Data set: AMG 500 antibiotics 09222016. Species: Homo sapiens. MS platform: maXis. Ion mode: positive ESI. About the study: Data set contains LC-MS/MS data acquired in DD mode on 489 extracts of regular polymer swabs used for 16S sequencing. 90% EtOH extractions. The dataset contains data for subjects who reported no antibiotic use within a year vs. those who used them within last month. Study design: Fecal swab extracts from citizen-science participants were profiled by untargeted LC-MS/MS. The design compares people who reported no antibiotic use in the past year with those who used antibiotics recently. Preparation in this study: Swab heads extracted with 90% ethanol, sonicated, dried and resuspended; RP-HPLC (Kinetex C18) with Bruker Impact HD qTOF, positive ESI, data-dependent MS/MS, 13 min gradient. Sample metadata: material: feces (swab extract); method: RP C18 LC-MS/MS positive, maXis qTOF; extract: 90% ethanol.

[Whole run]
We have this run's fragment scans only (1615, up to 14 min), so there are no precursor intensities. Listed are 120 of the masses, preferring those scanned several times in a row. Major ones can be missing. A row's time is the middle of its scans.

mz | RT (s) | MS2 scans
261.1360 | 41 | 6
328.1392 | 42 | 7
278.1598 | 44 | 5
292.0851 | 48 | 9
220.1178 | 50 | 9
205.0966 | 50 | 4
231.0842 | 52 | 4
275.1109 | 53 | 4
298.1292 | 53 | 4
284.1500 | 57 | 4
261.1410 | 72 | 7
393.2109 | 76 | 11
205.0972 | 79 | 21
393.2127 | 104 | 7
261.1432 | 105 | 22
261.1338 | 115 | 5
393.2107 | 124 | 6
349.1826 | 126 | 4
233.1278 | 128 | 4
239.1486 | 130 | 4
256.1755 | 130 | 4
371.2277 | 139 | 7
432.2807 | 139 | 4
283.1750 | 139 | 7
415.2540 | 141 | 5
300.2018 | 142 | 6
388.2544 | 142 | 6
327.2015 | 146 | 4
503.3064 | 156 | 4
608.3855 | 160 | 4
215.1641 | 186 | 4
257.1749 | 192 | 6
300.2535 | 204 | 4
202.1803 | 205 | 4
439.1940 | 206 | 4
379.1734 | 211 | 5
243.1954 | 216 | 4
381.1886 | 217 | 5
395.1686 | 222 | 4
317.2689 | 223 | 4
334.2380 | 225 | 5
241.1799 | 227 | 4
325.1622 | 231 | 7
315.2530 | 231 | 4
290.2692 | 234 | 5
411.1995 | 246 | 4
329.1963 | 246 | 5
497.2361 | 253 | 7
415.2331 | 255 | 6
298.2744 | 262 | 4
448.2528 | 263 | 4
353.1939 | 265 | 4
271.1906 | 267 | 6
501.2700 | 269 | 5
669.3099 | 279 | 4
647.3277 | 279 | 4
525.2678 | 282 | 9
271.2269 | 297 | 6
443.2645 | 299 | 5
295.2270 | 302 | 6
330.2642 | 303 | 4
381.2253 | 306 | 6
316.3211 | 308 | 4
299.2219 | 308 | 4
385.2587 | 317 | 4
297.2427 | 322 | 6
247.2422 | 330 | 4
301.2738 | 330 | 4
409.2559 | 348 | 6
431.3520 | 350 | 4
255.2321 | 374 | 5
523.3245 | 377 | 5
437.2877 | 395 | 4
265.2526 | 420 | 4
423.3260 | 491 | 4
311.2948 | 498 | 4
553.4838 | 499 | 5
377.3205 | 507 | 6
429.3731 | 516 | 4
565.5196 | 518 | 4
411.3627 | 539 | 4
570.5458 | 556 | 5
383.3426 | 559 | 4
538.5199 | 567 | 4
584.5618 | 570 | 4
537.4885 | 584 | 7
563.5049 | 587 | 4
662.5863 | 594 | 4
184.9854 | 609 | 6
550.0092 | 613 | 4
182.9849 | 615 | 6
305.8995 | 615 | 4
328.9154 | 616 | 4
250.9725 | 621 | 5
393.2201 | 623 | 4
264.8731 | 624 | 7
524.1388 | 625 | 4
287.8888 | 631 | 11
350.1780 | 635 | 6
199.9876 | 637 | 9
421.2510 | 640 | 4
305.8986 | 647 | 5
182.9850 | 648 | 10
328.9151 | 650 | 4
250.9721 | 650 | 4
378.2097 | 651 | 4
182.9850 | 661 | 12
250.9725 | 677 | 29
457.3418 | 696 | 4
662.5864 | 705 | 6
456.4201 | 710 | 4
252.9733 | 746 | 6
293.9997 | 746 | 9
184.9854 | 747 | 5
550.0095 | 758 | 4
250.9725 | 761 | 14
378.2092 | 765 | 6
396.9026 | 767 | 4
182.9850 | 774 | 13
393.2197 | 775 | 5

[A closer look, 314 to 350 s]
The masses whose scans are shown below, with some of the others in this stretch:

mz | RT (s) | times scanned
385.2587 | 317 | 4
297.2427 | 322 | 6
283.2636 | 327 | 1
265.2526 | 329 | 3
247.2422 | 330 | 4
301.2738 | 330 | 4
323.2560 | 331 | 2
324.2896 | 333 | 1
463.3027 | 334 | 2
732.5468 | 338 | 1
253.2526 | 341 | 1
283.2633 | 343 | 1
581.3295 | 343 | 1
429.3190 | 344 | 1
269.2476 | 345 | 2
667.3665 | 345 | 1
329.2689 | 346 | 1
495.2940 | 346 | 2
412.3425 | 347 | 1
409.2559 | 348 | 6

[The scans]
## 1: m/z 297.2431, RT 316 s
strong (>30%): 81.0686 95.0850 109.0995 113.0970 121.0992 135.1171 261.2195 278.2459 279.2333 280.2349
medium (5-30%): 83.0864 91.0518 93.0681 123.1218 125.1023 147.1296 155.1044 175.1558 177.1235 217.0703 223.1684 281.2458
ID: Composition C18H33O3+; not identified further. Some main peaks are unassigned, so the spectrum may be mixed.

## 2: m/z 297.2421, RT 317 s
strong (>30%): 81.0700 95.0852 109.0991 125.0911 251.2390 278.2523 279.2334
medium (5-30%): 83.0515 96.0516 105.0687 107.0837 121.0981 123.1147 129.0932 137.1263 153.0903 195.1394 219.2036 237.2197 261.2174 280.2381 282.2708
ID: Composition C18H33O3+; not identified further.

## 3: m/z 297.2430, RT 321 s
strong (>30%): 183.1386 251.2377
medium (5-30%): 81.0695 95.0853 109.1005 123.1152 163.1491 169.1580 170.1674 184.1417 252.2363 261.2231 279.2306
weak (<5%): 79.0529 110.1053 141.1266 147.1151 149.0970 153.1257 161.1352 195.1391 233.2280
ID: Composition C18H33O3+; not identified further. A better scan would help confirm this.

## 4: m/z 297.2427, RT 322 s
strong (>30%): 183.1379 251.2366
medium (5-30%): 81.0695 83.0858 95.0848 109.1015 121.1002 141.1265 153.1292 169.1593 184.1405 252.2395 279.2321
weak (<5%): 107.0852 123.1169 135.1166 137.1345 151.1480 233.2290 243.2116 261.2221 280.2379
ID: Ion C18H33O3+, likely [M+H]+ of C18H32O3; structure open.
Peaks:
- 251.2366 = C17H31O+ (loss of CH2O2)
- 183.1379 = C11H19O2+
- 141.1265 = C9H17O+
- 135.1166 = C10H15+
- 123.1169 = C9H15+
- 121.1002 = C9H13+
- 109.1015 = C8H13+
- 95.0848 = C7H11+
- 83.0858 = C6H11+
- 81.0695 = C6H9+

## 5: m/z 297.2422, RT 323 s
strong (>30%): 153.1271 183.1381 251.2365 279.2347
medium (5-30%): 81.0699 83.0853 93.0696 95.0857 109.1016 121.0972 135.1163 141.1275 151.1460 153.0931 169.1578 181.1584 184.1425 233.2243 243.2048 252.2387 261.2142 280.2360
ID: Ion C18H33O3+, likely [M+H]+ of C18H32O3; structure open.
Peaks:
- 251.2365 = C17H31O+ (loss of CH2O2)
- 183.1381 = C11H19O2+
- 181.1584 = C12H21O+
- 169.1578 = C11H21O+
- 153.1271 = C10H17O+
- 141.1275 = C9H17O+
- 135.1163 = C10H15+
- 109.1016 = C8H13+
- 95.0857 = C7H11+
- 93.0696 = C7H9+
- 83.0853 = C6H11+
- 81.0699 = C6H9+

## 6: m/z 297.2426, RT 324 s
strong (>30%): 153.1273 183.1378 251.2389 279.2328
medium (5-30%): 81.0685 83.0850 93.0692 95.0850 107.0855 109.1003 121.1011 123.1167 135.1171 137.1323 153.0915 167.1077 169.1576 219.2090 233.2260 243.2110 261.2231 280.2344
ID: Ion C18H33O3+, likely [M+H]+ of C18H32O3; structure open.
Peaks:
- 233.2260 = C17H29+ (loss of CH2O2 + H2O)
- 219.2090 = C16H27+ (loss of C2H6O3)
- 183.1378 = C11H19O2+
- 169.1576 = C11H21O+
- 153.1273 = C10H17O+
- 137.1323 = C10H17+
- 135.1171 = C10H15+
- 123.1167 = C9H15+
- 121.1011 = C9H13+
- 109.1003 = C8H13+
- 107.0855 = C8H11+
- 95.0850 = C7H11+
- 93.0692 = C7H9+
- 83.0850 = C6H11+

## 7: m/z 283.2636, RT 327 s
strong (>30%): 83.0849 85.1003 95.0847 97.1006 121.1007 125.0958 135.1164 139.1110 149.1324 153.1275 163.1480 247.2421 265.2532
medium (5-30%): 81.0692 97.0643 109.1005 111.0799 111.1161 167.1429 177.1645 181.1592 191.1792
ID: Composition C18H35O2+; not identified further.
Peaks:
- 247.2421 = C18H31+ (loss of 2 H2O)
- 167.1429 = C11H19O+
- 153.1275 = C10H17O+
- 149.1324 = C11H17+
- 139.1110 = C9H15O+
- 135.1164 = C10H15+
- 125.0958 = C8H13O+
- 121.1007 = C9H13+
- 111.1161 = C8H15+
- 111.0799 = C7H11O+
- 109.1005 = C8H13+
- 97.1006 = C7H13+
- 97.0643 = C6H9O+
- 95.0847 = C7H11+
- 85.1003 = C6H13+
- 83.0849 = C6H11+
- 81.0692 = C6H9+

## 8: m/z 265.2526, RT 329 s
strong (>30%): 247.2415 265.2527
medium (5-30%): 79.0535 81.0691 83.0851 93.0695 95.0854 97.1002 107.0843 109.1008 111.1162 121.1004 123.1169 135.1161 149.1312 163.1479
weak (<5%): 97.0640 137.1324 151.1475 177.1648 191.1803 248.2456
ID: Composition C18H33O+; not identified further. Class: Fatty Acyls.
Peaks:
- 265.2527 = C18H33O+ precursor
- 247.2415 = C18H31+ (loss of H2O)
- 163.1479 = C12H19+
- 151.1475 = C11H19+
- 149.1312 = C11H17+
- 137.1324 = C10H17+
- 135.1161 = C10H15+
- 123.1169 = C9H15+
- 121.1004 = C9H13+
- 111.1162 = C8H15+
- 109.1008 = C8H13+
- 107.0843 = C8H11+
- 97.1002 = C7H13+
- 97.0640 = C6H9O+
- 95.0854 = C7H11+
- 93.0695 = C7H9+
- 83.0851 = C6H11+
- 81.0691 = C6H9+
- 79.0535 = C6H7+

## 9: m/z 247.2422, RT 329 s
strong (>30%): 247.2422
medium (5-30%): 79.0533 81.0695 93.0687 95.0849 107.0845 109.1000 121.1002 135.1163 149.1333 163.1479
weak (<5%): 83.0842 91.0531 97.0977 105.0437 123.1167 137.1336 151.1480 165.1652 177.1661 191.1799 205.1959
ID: Composition C18H31+; not identified further.
Peaks:
- 247.2422 = C18H31+ precursor
- 163.1479 = C12H19+ (loss of C6H12)
- 151.1480 = C11H19+ (loss of C7H12)
- 135.1163 = C10H15+
- 123.1167 = C9H15+
- 121.1002 = C9H13+
- 109.1000 = C8H13+
- 107.0845 = C8H11+
- 95.0849 = C7H11+
- 93.0687 = C7H9+
- 91.0531 = C7H7+
- 81.0695 = C6H9+
- 79.0533 = C6H7+

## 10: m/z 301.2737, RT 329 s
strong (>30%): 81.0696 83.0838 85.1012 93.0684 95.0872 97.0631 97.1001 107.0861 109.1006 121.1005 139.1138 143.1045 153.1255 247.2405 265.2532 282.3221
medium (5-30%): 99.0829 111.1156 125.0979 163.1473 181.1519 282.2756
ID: Composition C18H37O3+; not identified further. A better scan would help confirm this.

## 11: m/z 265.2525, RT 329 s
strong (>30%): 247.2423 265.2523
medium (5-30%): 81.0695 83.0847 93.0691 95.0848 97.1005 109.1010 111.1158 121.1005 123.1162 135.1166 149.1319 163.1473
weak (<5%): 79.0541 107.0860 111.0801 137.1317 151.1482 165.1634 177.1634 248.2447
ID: Composition C18H33O+; not identified further. Class: Fatty Acyls.
Peaks:
- 265.2523 = C18H33O+ precursor
- 177.1634 = C13H21+ (loss of C5H12O)
- 165.1634 = C12H21+
- 163.1473 = C12H19+
- 151.1482 = C11H19+
- 149.1319 = C11H17+
- 137.1317 = C10H17+
- 135.1166 = C10H15+
- 123.1162 = C9H15+
- 121.1005 = C9H13+
- 111.1158 = C8H15+
- 111.0801 = C7H11O+
- 109.1010 = C8H13+
- 107.0860 = C8H11+
- 97.1005 = C7H13+
- 95.0848 = C7H11+
- 93.0691 = C7H9+
- 83.0847 = C6H11+
- 81.0695 = C6H9+
- 79.0541 = C6H7+

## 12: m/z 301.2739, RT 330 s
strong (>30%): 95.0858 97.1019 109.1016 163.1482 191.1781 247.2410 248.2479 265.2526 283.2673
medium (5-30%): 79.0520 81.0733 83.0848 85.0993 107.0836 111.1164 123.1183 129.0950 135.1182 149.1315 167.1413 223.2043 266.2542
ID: Composition C18H37O3+; not identified further. A better scan would help confirm this.

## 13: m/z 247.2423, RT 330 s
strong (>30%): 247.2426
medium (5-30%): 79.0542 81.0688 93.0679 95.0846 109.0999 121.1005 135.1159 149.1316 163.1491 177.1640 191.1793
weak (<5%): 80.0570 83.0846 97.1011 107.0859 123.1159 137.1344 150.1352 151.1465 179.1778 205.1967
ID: Composition C18H31+; not identified further.
Peaks:
- 247.2426 = C18H31+ precursor
- 191.1793 = C14H23+ (loss of C4H8)
- 177.1640 = C13H21+ (loss of C5H10)
- 149.1316 = C11H17+ (loss of C7H14)
- 135.1159 = C10H15+
- 123.1159 = C9H15+
- 121.1005 = C9H13+
- 109.0999 = C8H13+
- 107.0859 = C8H11+
- 97.1011 = C7H13+
- 95.0846 = C7H11+
- 83.0846 = C6H11+
- 81.0688 = C6H9+
- 79.0542 = C6H7+

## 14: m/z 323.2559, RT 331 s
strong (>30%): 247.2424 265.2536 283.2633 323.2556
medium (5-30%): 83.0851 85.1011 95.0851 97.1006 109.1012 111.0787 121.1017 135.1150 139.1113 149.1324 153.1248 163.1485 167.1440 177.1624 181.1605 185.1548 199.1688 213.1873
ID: Tentative composition C18H36NaO3+.

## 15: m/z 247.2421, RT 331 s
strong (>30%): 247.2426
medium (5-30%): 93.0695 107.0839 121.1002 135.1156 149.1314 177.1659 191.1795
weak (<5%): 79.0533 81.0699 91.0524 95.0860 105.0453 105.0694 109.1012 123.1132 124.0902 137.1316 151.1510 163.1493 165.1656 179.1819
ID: Composition C18H31+; not identified further. Another ion of the same compound would help confirm this.
Peaks:
- 247.2426 = C18H31+ precursor
- 191.1795 = C14H23+ (loss of C4H8)
- 149.1314 = C11H17+ (loss of C7H14)
- 137.1316 = C10H17+
- 135.1156 = C10H15+
- 121.1002 = C9H13+
- 109.1012 = C8H13+
- 105.0694 = C8H9+
- 95.0860 = C7H11+
- 93.0695 = C7H9+
- 81.0699 = C6H9+
- 79.0533 = C6H7+

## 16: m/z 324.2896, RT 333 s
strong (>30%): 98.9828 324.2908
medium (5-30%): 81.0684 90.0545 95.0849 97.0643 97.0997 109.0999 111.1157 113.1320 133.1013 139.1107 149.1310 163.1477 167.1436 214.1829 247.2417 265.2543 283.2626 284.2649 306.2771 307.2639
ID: Precursor loses H2O to 306.2771. Fragments with one fitting formula: 163.1477 C12H19+, 113.1320 C8H17+, 97.0643 C6H9O+, 95.0849 C7H11+, 90.0545 C3H8NO2+.

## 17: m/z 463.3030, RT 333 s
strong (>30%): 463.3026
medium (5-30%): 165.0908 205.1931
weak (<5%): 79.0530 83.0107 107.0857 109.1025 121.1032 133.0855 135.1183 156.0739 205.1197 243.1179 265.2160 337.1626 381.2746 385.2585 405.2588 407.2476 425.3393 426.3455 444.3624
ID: Ion C25H44NaO6+, likely [M+Na]+ of C25H44O6; structure open. Another ion of the same compound would help confirm this.
Peaks:
- 463.3026 = C25H44NaO6+ precursor
- 405.2588 = C22H38NaO5+ (loss of C3H6O)
- 385.2585 = C21H37O6+ (loss of C4H7Na)
- 265.2160 = C17H29O2+
- 205.1197 = C11H18NaO2+
- 165.0908 = C10H13O2+
- 107.0857 = C8H11+
- 83.0107 = C2H4NaO2+
- 79.0530 = C6H7+

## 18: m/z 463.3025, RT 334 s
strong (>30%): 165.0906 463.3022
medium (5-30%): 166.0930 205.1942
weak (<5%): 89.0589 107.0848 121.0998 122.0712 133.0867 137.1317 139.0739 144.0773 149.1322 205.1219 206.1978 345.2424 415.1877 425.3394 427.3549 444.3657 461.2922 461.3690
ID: Ion C25H44NaO6+, likely [M+Na]+ of C25H44O6; structure open. Another ion of the same compound would help confirm this.
Peaks:
- 463.3022 = C25H44NaO6+ precursor
- 345.2424 = C22H33O3+
- 205.1942 = C15H25+
- 205.1219 = C13H17O2+
- 165.0906 = C10H13O2+
- 149.1322 = C11H17+
- 139.0739 = C8H11O2+
- 137.1317 = C10H17+
- 121.0998 = C9H13+
- 107.0848 = C8H11+

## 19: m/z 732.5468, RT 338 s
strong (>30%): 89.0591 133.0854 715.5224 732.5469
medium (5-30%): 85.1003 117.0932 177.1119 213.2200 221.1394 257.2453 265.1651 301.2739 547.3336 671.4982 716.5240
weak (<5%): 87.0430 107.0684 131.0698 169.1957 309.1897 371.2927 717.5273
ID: Tentatively CCCCCCCCCCCCOCCOCCOCCOCCOCCOCCOCCOCCOCCOCCOCCOCCO or a related isomer (C36H74O13, [M+NH4]+). Class: Organooxygen compounds.
Ranked candidates for C36H74O13 [M+NH4]+:
- CCCCCCCCCCCCOCCOCCOCCOCCOCCOCCOCCOCCOCCOCCOCCOCCO, p=42%
- not listed, p=58%
Peaks:
- 732.5469 = C36H78NO13+ precursor
- 371.2927 = C25H39O2+
- 309.1897 = C14H29O7+
- 221.1394 = C13H19NO2+•
- 213.2200 = C14H29O+
- 177.1119 = C8H17O4+
- 133.0854 = C6H13O3+
- 131.0698 = C6H11O3+
- 89.0591 = C4H9O2+
- 87.0430 = C4H7O2+
- 85.1003 = C6H13+

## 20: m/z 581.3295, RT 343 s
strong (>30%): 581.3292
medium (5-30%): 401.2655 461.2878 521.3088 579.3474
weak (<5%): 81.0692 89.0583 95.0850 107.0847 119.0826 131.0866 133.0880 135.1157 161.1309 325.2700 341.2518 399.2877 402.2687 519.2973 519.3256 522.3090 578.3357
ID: Tentative composition C29H50NaO10+.

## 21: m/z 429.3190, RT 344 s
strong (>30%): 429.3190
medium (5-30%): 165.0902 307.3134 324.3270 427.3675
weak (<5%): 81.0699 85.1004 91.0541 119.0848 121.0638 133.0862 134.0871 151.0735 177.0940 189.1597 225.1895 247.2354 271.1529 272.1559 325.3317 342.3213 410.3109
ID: Fragments with one fitting formula: 119.0848 C9H11+, 91.0541 C7H7+, 85.1004 C6H13+, 81.0699 C6H9+. Commonly read as 91.0541 (benzyl or tropylium), though other structures fit.

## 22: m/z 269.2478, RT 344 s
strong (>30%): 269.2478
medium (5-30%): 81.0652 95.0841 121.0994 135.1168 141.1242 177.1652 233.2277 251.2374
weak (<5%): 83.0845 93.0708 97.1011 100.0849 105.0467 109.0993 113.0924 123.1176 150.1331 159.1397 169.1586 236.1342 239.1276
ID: Composition C17H33O2+; not identified further. A better scan would help confirm this.

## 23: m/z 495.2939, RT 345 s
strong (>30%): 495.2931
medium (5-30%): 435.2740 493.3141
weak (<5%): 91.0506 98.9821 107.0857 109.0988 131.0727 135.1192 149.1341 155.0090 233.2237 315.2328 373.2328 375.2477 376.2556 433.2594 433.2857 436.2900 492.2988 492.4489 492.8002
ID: Tentative composition C25H44NaO8+. A better scan would help confirm this.

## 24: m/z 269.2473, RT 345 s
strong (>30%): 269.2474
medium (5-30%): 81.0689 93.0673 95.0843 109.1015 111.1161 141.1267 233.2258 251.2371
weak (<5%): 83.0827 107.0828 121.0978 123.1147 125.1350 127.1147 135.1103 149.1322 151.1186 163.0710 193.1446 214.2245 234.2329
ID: Composition C17H33O2+; not identified further.
Peaks:
- 269.2474 = C17H33O2+ precursor
- 233.2258 = C17H29+ (loss of 2 H2O)
- 141.1267 = C9H17O+
- 111.1161 = C8H15+
- 109.1015 = C8H13+
- 95.0843 = C7H11+
- 81.0689 = C6H9+

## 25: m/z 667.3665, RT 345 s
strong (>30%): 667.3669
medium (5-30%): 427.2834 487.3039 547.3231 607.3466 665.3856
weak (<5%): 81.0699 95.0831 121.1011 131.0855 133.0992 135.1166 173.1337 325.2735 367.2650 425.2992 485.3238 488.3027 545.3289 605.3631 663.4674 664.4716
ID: Fragments with one fitting formula: 135.1166 C10H15+, 131.0855 C10H11+, 121.1011 C9H13+, 81.0699 C6H9+.

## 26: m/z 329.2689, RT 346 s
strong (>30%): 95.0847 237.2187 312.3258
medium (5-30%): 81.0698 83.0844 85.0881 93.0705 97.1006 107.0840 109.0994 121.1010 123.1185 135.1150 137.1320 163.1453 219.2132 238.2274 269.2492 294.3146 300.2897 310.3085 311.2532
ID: Composition C19H37O4+; not identified further. Some main peaks are unassigned, so the spectrum may be mixed.

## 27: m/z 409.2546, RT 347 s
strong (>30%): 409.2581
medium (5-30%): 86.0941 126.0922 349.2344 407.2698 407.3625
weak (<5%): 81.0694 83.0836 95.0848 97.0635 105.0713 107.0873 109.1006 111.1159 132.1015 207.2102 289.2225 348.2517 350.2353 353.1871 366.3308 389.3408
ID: Fragments with one fitting formula: 132.1015 C6H14NO2+, 111.1159 C8H15+, 109.1006 C8H13+, 95.0848 C7H11+, 81.0694 C6H9+.

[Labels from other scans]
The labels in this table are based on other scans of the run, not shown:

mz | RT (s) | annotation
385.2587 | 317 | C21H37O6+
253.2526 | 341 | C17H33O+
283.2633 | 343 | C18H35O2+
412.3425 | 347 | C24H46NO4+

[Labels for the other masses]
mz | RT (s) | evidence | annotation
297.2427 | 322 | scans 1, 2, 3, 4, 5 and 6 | probably C18H32O3 [M+H]+
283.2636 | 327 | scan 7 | C18H35O2+
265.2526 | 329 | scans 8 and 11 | C18H33O+
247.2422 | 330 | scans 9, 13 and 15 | C18H31+
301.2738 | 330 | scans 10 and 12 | probably C18H37O3+
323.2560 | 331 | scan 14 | tentatively C18H36NaO3+
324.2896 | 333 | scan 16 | unknown
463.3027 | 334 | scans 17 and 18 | probably C25H44O6 [M+Na]+
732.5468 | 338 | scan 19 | tentatively CCCCCCCCCCCCOCCOCCOCCOCCOCCOCCOCCOCCOCCOCCOCCOCCO or an isomer, C36H74O13 [M+NH4]+, usually a lab contaminant
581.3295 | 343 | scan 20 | tentatively C29H50NaO10+
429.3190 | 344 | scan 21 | unknown
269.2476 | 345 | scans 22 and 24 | probably C17H33O2+
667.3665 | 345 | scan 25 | unknown
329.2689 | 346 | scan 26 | probably C19H37O4+ (the spectrum may be mixed)
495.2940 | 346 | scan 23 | tentatively C25H44NaO8+
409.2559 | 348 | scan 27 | unknown